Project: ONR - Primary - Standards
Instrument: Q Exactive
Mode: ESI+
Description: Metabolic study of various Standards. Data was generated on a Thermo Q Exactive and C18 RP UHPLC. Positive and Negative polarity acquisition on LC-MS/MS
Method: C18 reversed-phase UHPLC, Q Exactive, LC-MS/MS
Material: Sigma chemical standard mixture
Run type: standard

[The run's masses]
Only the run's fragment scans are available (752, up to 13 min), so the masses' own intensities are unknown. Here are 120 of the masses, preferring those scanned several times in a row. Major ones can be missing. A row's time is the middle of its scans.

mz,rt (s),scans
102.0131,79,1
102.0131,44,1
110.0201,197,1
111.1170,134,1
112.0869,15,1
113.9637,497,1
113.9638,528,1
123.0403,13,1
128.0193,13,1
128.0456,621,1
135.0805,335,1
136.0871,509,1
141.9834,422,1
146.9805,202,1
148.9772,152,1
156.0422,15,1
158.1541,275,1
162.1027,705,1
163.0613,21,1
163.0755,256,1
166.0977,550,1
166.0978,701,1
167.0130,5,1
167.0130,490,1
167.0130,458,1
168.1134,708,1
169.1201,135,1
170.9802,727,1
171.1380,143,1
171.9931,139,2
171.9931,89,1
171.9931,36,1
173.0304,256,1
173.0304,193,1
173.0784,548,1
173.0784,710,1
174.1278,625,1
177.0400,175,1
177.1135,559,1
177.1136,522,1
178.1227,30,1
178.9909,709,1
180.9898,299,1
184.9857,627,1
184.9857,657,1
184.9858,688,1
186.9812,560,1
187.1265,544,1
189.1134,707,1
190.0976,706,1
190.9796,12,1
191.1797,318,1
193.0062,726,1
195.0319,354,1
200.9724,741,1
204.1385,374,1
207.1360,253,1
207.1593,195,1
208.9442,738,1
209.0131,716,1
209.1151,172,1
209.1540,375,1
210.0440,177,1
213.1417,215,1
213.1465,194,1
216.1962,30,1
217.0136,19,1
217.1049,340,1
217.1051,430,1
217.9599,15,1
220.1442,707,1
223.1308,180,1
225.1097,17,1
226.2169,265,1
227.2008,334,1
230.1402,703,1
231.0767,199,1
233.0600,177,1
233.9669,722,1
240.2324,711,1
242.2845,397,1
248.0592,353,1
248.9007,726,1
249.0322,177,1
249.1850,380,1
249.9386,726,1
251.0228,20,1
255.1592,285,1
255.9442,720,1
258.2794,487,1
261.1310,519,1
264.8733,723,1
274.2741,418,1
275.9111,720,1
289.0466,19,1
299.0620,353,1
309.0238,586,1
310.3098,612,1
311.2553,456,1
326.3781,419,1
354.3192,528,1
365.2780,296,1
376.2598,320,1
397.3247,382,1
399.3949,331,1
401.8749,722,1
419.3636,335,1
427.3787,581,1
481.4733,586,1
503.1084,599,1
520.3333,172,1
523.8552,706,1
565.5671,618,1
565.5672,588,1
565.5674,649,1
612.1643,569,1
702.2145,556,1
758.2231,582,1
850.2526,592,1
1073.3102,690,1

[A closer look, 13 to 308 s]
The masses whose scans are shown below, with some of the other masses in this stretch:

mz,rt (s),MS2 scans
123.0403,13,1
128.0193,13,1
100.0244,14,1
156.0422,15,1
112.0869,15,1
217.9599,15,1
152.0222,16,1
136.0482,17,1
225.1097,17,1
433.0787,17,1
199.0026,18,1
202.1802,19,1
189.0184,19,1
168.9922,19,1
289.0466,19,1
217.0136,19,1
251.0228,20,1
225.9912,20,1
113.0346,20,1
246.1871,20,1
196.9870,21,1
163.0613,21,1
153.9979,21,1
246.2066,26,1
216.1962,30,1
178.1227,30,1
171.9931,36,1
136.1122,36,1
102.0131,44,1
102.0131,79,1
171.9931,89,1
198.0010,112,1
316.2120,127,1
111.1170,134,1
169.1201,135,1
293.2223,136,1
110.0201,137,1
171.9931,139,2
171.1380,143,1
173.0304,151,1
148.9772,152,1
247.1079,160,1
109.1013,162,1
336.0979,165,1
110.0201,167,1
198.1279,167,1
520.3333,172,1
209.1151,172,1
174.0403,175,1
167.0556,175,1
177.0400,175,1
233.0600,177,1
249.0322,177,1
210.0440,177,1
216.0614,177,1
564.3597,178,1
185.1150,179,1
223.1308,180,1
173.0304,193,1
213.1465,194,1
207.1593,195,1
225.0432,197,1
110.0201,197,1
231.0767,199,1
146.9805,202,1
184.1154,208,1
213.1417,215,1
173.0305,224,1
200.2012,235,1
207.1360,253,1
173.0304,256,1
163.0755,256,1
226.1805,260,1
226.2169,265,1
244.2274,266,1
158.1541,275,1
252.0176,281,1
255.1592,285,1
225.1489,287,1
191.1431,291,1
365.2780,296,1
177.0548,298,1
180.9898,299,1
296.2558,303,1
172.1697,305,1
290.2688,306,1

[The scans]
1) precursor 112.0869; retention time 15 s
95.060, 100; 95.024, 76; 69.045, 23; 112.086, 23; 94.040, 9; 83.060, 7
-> Tentatively Histamine, NCCc1c[nH]cn1 (C5H9N3, [M+H]+). The call may need more than this one scan. (p = 0.68).
Peak assignments:
  69.045 C3H5N2+
  83.060 C4H7N2+
  95.060 C5H7N2+
  112.086 C5H10N3+ precursor
Candidates for C5H9N3 [M+H]+, with the chance of each:
  68% Histamine, NCCc1c[nH]cn1
  32% something else

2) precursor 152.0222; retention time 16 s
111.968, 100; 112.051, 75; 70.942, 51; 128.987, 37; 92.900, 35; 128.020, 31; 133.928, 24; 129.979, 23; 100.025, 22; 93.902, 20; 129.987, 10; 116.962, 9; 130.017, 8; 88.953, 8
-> Likely inorganic or metal-containing ion. (p = 0.65)

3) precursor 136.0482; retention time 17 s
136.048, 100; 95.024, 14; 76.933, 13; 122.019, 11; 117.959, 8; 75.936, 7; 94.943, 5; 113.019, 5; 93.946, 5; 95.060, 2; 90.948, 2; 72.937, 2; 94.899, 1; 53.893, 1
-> Not annotated.

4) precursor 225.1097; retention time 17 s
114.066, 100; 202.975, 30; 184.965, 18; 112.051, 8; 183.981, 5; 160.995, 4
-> Not annotated.

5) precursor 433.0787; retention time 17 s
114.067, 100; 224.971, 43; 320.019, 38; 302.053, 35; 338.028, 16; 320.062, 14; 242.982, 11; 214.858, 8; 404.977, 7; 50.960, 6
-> Unknown.

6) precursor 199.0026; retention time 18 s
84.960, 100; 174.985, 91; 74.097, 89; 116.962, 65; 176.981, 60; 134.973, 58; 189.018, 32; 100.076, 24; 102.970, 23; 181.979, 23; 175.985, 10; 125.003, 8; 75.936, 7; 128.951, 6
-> Likely inorganic or metal-containing ion. (p = 0.65)

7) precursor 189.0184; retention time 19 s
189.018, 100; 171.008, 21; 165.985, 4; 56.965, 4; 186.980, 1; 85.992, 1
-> Likely formula C10H4O4 ([M+H]+, ion C10H5O4+). (p = 0.80).
Candidates for C10H4O4 [M+H]+, with the chance of each:
  28% naphthalene-1,4,5,8-tetrone, O=c1ccc(=O)c2c(=O)ccc(=O)c1=2
  15% 1,2,5,8-tetrahydronaphthalene-1,2,5,8-tetrone, O=c1ccc(=O)c2c(=O)c(=O)ccc1=2
  57% something else

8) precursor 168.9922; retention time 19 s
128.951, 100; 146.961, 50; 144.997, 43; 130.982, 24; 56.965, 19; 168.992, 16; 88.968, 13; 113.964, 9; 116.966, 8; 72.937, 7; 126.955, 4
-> Likely inorganic or metal-containing ion. (p = 0.65)

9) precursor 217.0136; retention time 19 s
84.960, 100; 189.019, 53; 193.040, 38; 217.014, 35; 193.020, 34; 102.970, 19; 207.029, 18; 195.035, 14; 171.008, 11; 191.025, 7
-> Mass differences fit CO to 189.019, CH2O2 to 171.008.

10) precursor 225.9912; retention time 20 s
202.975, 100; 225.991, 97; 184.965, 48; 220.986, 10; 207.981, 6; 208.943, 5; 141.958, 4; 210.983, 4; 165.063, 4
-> Likely inorganic or metal-containing ion. (p = 0.65)

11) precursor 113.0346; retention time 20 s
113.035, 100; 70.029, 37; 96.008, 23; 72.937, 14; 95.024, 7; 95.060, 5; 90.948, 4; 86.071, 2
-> Neutral formula C4H4N2O2 ([M+H]+); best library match Uracil, SMILES O=c1cc[nH]c(=O)[nH]1. Isomers are not excluded.
Peak assignments:
  70.029 C3H4NO+
  95.024 C4H3N2O+
  96.008 C4H2NO2+
  113.035 C4H5N2O2+ precursor

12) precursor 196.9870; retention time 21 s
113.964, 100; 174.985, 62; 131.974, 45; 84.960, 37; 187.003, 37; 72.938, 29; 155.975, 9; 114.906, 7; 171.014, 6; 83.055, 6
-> Likely inorganic or metal-containing ion. (p = 0.65)

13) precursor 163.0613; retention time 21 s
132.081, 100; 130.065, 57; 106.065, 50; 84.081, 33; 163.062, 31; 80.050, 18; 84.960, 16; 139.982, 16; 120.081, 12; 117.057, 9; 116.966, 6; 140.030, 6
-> Not annotated.

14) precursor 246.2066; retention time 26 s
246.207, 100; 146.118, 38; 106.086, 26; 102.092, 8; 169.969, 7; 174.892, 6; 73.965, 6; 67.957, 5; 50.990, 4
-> Likely formula C13H27NO3 ([M+H]+, ion C13H28NO3+). (p = 0.93).
Peak assignments:
  102.092 C5H12NO+
  106.086 C4H12NO2+
  146.118 C7H16NO2+
  246.207 C13H28NO3+ precursor
Candidates, with the chance of each:
  16% CC1(C)CC(O)CC(C)(C)N1CCOCCO as [M+H]+ (in silico)
  4% CC1(C)CC(O)CC(C)(C)N1C(C)(O)CCO as [M+H]+
  4% CC(C)(O)CON1C(C)(C)CC(O)CC1(C)C as [M+H]+
  3% CC1(C)CC(O)CC(C)(C)[N+]1(CCO)CCO as [M]+
  73% something else

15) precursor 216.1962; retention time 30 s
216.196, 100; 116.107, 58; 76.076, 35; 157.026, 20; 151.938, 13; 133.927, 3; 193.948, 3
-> Likely formula C12H25NO2 ([M+H]+, ion C12H26NO2+). (p = 0.96).
Peak assignments:
  76.076 C3H10NO+
  116.107 C6H14NO+
  216.196 C12H26NO2+ precursor
Candidates for C12H25NO2 [M+H]+, with the chance of each:
  46% 1-(2-hydroxypropyl)-2,2,6,6-tetramethylpiperidin-4-ol, CC(O)CN1C(C)(C)CC(O)CC1(C)C
  4% 1-(2-methoxyethyl)-2,2,6,6-tetramethylpiperidin-4-ol, COCCN1C(C)(C)CC(O)CC1(C)C
  4% 1-(3-hydroxypropyl)-2,2,6,6-tetramethylpiperidin-4-ol, CC1(C)CC(O)CC(C)(C)N1CCCO (in silico)
  3% 2,2,6,6-tetramethyl-1-propan-2-yloxypiperidin-4-ol, CC(C)ON1C(C)(C)CC(O)CC1(C)C
  43% something else

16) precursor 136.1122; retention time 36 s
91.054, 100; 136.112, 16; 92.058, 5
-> The ion is C9H14N+. (p = 1.00).
Peak assignments:
  91.054 C7H7+
  136.112 C9H14N+ precursor

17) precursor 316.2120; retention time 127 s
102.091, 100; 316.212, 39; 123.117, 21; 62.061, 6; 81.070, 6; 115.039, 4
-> Likely formula C16H29NO5 ([M+H]+, ion C16H30NO5+). (p = 0.92). Likely class: Fatty Acyls.
Peak assignments:
  62.061 C2H8NO+
  81.070 C6H9+
  102.091 C5H12NO+
  115.039 C5H7O3+
  123.117 C9H15+
  316.212 C16H30NO5+ precursor
Candidates for C16H29NO5 [M+H]+, with the chance of each:
  11% COC(=O)CCC(=O)OCCN1C(C)(C)CC(O)CC1(C)C
  3% CC1(C)CC(OC(=O)CCCC(=O)O)CC(C)(C)N1CCO (in silico)
  3% COC(=O)CCC(=O)OC1CC(C)(C)N(CCO)C(C)(C)C1 (in silico)
  83% something else

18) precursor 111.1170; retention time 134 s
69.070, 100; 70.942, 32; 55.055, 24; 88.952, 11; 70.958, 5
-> The ion is C8H15+. (p = 1.00).
Peak assignments:
  55.055 C4H7+
  69.070 C5H9+

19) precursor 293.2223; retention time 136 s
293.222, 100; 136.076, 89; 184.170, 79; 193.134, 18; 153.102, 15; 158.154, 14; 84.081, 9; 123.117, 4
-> Likely formula C17H28N2O2 ([M+H]+, ion C17H29N2O2+). (p = 0.92).
Peak assignments:
  84.081 C5H10N+
  123.117 C9H15+
  136.076 C8H10NO+
  153.102 C8H13N2O+
  158.154 C9H20NO+
  184.170 C11H22NO+
  193.134 C11H17N2O+
  293.222 C17H29N2O2+ precursor

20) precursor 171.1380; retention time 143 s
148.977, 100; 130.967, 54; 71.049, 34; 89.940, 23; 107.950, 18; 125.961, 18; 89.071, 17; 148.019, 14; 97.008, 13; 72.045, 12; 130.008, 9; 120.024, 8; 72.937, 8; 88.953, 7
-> The ion is C10H19O2+. Some main peaks are unassigned, so the spectrum may be mixed.

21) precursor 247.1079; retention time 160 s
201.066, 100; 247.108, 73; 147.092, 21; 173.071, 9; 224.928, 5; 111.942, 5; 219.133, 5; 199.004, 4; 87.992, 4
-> Likely formula C13H14N2O3 ([M+H]+, ion C13H15N2O3+). (p = 0.93).
Peak assignments:
  147.092 C9H11N2+
  173.071 C10H9N2O+
  201.066 C11H9N2O2+
  247.108 C13H15N2O3+ precursor

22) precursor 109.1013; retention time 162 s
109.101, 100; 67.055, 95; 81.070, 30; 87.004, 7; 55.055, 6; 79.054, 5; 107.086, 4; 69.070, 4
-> The ion is C8H13+. (p = 1.00).
Peak assignments:
  55.055 C4H7+
  67.055 C5H7+
  69.070 C5H9+
  79.054 C6H7+
  81.070 C6H9+
  109.101 C8H13+ precursor

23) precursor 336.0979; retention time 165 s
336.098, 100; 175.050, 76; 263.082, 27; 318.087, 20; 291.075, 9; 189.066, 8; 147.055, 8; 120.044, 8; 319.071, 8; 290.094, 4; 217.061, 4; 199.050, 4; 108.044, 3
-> Likely formula C18H13N3O4 ([M+H]+, ion C18H14N3O4+). (p = 0.85).
Peak assignments:
  108.044 C6H6NO+
  120.044 C7H6NO+
  147.055 C8H7N2O+
  175.050 C9H7N2O2+
  189.066 C10H9N2O2+
  199.050 C11H7N2O2+
  217.061 C11H9N2O3+
  263.082 C16H11N2O2+
  290.094 C17H12N3O2+
  318.087 C18H12N3O3+
  319.071 C18H11N2O4+
  336.098 C18H14N3O4+ precursor

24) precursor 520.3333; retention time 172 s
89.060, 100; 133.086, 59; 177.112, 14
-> C22H46O12, seen as [M+NH4]+; assigned to undecaethylene glycol, OCCOCCOCCOCCOCCOCCOCCOCCOCCOCCOCCO. (p = 0.96).
Peak assignments:
  89.060 C4H9O2+ (piece *CCOCCO)
  133.086 C6H13O3+ (piece *CCOCCOCCO)
  177.112 C8H17O4+ (piece *CCOCCOCCOCCO)
Candidates for C22H46O12 [M+NH4]+, with the chance of each:
  96% undecaethylene glycol, OCCOCCOCCOCCOCCOCCOCCOCCOCCOCCOCCO
  4% something else

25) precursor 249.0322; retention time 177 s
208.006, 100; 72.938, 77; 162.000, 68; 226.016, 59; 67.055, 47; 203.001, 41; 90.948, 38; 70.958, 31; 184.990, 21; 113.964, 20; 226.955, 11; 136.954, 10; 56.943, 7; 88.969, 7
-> Probably not a sample metabolite as such: iron adduct ion, FeC10H13N2O2+. (p = 0.83)

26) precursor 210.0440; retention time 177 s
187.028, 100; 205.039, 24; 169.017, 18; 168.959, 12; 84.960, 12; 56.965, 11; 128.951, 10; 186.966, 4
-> Probably not a sample metabolite as such: calcium adduct ion, CaC8H12NO3+. (p = 0.70)

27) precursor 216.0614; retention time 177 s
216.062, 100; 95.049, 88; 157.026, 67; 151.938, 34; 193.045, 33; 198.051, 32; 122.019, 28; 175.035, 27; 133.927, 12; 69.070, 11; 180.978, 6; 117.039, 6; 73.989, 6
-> Mass differences fit H2O to 198.051.

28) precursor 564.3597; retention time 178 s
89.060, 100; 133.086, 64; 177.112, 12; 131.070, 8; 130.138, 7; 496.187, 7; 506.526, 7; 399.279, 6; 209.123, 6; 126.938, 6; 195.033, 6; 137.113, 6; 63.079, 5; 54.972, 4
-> C24H50O13, seen as [M+NH4]+; assigned to dodecaethylene glycol, OCCOCCOCCOCCOCCOCCOCCOCCOCCOCCOCCOCCO. (p = 0.93). Likely class: Organooxygen compounds.
Peak assignments:
  89.060 C4H9O2+ (piece *CCOCCO)
  131.070 C6H11O3+
  133.086 C6H13O3+ (piece *CCOCCOCCO)
  177.112 C8H17O4+ (piece *CCOCCOCCOCCO)
Candidates for C24H50O13 [M+NH4]+, with the chance of each:
  93% dodecaethylene glycol, OCCOCCOCCOCCOCCOCCOCCOCCOCCOCCOCCOCCO
  7% something else

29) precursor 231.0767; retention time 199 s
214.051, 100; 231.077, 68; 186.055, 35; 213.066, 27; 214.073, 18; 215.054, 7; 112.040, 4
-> Likely formula C12H10N2O3 ([M+H]+, ion C12H11N2O3+). (p = 0.91).
Peak assignments:
  112.040 C5H6NO2+
  186.055 C11H8NO2+
  213.066 C12H9N2O2+
  214.051 C12H8NO3+
  214.073 C12H10N2O2+•
  231.077 C12H11N2O3+ precursor
Candidates for C12H10N2O3 [M+H]+, with the chance of each:
  18% 2-amino-5-(2-hydroxyanilino)cyclohexa-2,5-diene-1,4-dione, NC1=CC(=O)C(Nc2ccccc2O)=CC1=O
  7% 4,6-diaminodibenzofuran-2,8-diol, Nc1cc(O)cc2c1oc1c(N)cc(O)cc12
  6% 2-amino-5-(3-hydroxyanilino)cyclohexa-2,5-diene-1,4-dione, NC1=CC(=O)C(Nc2cccc(O)c2)=CC1=O
  4% 2,8-diaminodibenzofuran-4,6-diol, Nc1cc(O)c2oc3c(O)cc(N)cc3c2c1
  65% something else

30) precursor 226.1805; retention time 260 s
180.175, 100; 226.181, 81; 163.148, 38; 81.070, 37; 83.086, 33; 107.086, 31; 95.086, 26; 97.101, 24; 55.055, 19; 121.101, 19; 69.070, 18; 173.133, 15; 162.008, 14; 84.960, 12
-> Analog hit: FA 13:1;O2 | [M+H-H2O]+ | delta -0.9840 | +HN -O. That gives C13H24NO2+. Reads as O replaced by NH (such as acid to amide). The link is tentative.
Peak assignments:
  55.055 C4H7+
  69.070 C5H9+
  81.070 C6H9+
  83.086 C6H11+
  95.086 C7H11+
  97.101 C7H13+
  107.086 C8H11+
  121.101 C9H13+
  163.148 C12H19+
  180.175 C12H22N+
  226.181 C13H24NO2+ precursor

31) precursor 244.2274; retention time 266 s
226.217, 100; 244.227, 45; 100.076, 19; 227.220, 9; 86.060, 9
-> Likely formula C14H29NO2 ([M+H]+, ion C14H30NO2+). (p = 0.95).
Peak assignments:
  86.060 C4H8NO+
  100.076 C5H10NO+
  226.217 C14H28NO+
  244.227 C14H30NO2+ precursor

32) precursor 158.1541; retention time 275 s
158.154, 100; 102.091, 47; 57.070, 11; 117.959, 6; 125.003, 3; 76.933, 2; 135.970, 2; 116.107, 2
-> Likely formula C9H19NO ([M+H]+, ion C9H20NO+). (p = 0.96).
Peak assignments:
  57.070 C4H9+
  102.091 C5H12NO+
  116.107 C6H14NO+
  158.154 C9H20NO+ precursor

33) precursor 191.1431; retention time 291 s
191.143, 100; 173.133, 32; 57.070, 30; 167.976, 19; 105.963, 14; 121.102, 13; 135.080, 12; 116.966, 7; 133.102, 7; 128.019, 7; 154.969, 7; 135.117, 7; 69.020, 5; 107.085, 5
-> The ion is C13H19O+. (p = 0.99).
Peak assignments:
  57.070 C4H9+
  107.085 C8H11+
  121.102 C9H13+
  133.102 C10H13+
  135.080 C9H11O+
  135.117 C10H15+
  173.133 C13H17+
  191.143 C13H19O+ precursor

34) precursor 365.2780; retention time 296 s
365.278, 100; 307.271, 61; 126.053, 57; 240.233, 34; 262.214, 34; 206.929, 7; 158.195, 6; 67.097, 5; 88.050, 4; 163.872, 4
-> Lauramidopropyl betaine, CCCCCCCCCCCC(=O)NCCC[N+](C)(C)CC(=O)[O-] or a close isomer (C19H38N2O3, [M+Na]+). (p = 0.93).
Peak assignments:
  126.053 C4H9NNaO2+
  240.233 C15H30NO+
  262.214 C15H29NNaO+
  307.271 C17H36N2NaO+
  365.278 C19H38N2NaO3+ precursor

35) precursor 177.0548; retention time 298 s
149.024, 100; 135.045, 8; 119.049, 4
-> The ion is C10H9O3+. (p = 0.96).
Peak assignments:
  119.049 C8H7O+
  135.045 C8H7O2+
  149.024 C8H5O3+

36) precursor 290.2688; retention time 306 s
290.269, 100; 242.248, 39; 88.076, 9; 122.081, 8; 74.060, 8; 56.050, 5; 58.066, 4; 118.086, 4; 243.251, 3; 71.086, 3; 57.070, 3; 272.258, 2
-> Likely formula C16H35NO3 ([M+H]+, ion C16H36NO3+). (p = 0.90).
Peak assignments:
  56.050 C3H6N+
  57.070 C4H9+
  58.066 C3H8N+
  71.086 C5H11+
  74.060 C3H8NO+
  88.076 C4H10NO+
  118.086 C5H12NO2+
  122.081 C4H12NO3+
  242.248 C15H32NO+
  272.258 C16H34NO2+
  290.269 C16H36NO3+ precursor
Candidates for C16H35NO3 [M+H]+, with the chance of each:
  49% N,N-bis(2-hydroxyethyl)dodecan-1-amine oxide, CCCCCCCCCCCC[N+]([O-])(CCO)CCO
  51% something else

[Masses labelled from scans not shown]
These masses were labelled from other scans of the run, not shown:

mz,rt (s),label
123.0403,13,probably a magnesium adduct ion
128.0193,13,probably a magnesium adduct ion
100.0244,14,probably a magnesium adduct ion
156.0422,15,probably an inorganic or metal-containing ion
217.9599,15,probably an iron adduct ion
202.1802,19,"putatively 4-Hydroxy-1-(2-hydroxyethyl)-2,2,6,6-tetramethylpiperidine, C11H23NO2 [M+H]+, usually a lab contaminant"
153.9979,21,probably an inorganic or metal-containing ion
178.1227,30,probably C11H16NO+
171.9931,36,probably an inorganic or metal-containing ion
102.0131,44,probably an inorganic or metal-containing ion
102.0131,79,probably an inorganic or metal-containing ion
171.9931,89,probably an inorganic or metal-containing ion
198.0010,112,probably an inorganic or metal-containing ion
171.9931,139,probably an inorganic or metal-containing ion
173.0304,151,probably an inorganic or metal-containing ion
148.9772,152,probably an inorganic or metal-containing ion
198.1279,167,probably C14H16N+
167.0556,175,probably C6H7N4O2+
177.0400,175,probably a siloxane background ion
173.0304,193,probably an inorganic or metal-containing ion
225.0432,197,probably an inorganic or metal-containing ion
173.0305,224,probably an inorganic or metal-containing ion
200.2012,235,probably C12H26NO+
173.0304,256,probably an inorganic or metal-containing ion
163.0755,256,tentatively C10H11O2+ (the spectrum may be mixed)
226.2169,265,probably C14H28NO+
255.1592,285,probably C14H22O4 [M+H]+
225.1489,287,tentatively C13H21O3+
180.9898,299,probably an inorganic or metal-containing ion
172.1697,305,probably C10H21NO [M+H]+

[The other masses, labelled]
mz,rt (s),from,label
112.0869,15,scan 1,"tentatively Histamine, C5H9N3 [M+H]+"
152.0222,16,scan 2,probably an inorganic or metal-containing ion
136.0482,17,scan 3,unassigned
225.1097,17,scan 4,unassigned
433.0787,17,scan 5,unassigned
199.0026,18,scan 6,probably an inorganic or metal-containing ion
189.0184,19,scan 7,probably C10H4O4 [M+H]+
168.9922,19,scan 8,probably an inorganic or metal-containing ion
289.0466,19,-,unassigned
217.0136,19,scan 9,unassigned
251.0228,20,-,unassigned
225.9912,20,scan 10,probably an inorganic or metal-containing ion
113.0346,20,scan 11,"putatively Uracil, C4H4N2O2 [M+H]+"
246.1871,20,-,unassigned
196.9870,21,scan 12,probably an inorganic or metal-containing ion
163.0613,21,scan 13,unassigned
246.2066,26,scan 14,probably C13H27NO3 [M+H]+
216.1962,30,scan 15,probably C12H25NO2 [M+H]+
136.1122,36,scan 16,C9H14N+
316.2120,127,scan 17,probably C16H29NO5 [M+H]+
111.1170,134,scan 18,C8H15+
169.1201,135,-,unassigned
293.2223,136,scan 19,probably C17H28N2O2 [M+H]+
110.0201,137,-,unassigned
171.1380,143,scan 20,probably C10H19O2+ (the spectrum may be mixed)
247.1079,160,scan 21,probably C13H14N2O3 [M+H]+
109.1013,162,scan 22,C8H13+
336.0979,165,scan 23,probably C18H13N3O4 [M+H]+
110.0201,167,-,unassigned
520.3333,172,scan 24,"undecaethylene glycol, C22H46O12 [M+NH4]+, usually a lab contaminant"
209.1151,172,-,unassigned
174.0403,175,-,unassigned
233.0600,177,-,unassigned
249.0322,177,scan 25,probably an iron adduct ion
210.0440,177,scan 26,probably a calcium adduct ion
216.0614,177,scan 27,unassigned
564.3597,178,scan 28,"dodecaethylene glycol, C24H50O13 [M+NH4]+, usually a lab contaminant"
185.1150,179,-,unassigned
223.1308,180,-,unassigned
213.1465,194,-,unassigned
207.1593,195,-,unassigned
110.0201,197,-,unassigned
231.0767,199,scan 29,probably C12H10N2O3 [M+H]+
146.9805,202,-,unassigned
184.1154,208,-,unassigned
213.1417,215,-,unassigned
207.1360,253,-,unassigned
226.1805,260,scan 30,C13H24NO2+
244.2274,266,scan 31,probably C14H29NO2 [M+H]+
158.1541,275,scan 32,probably C9H19NO [M+H]+
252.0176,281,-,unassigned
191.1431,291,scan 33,C13H19O+
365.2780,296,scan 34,"Lauramidopropyl betaine or an isomer, C19H38N2O3 [M+Na]+, usually a lab contaminant"
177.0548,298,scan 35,C10H9O3+
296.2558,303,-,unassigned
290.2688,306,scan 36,probably C16H35NO3 [M+H]+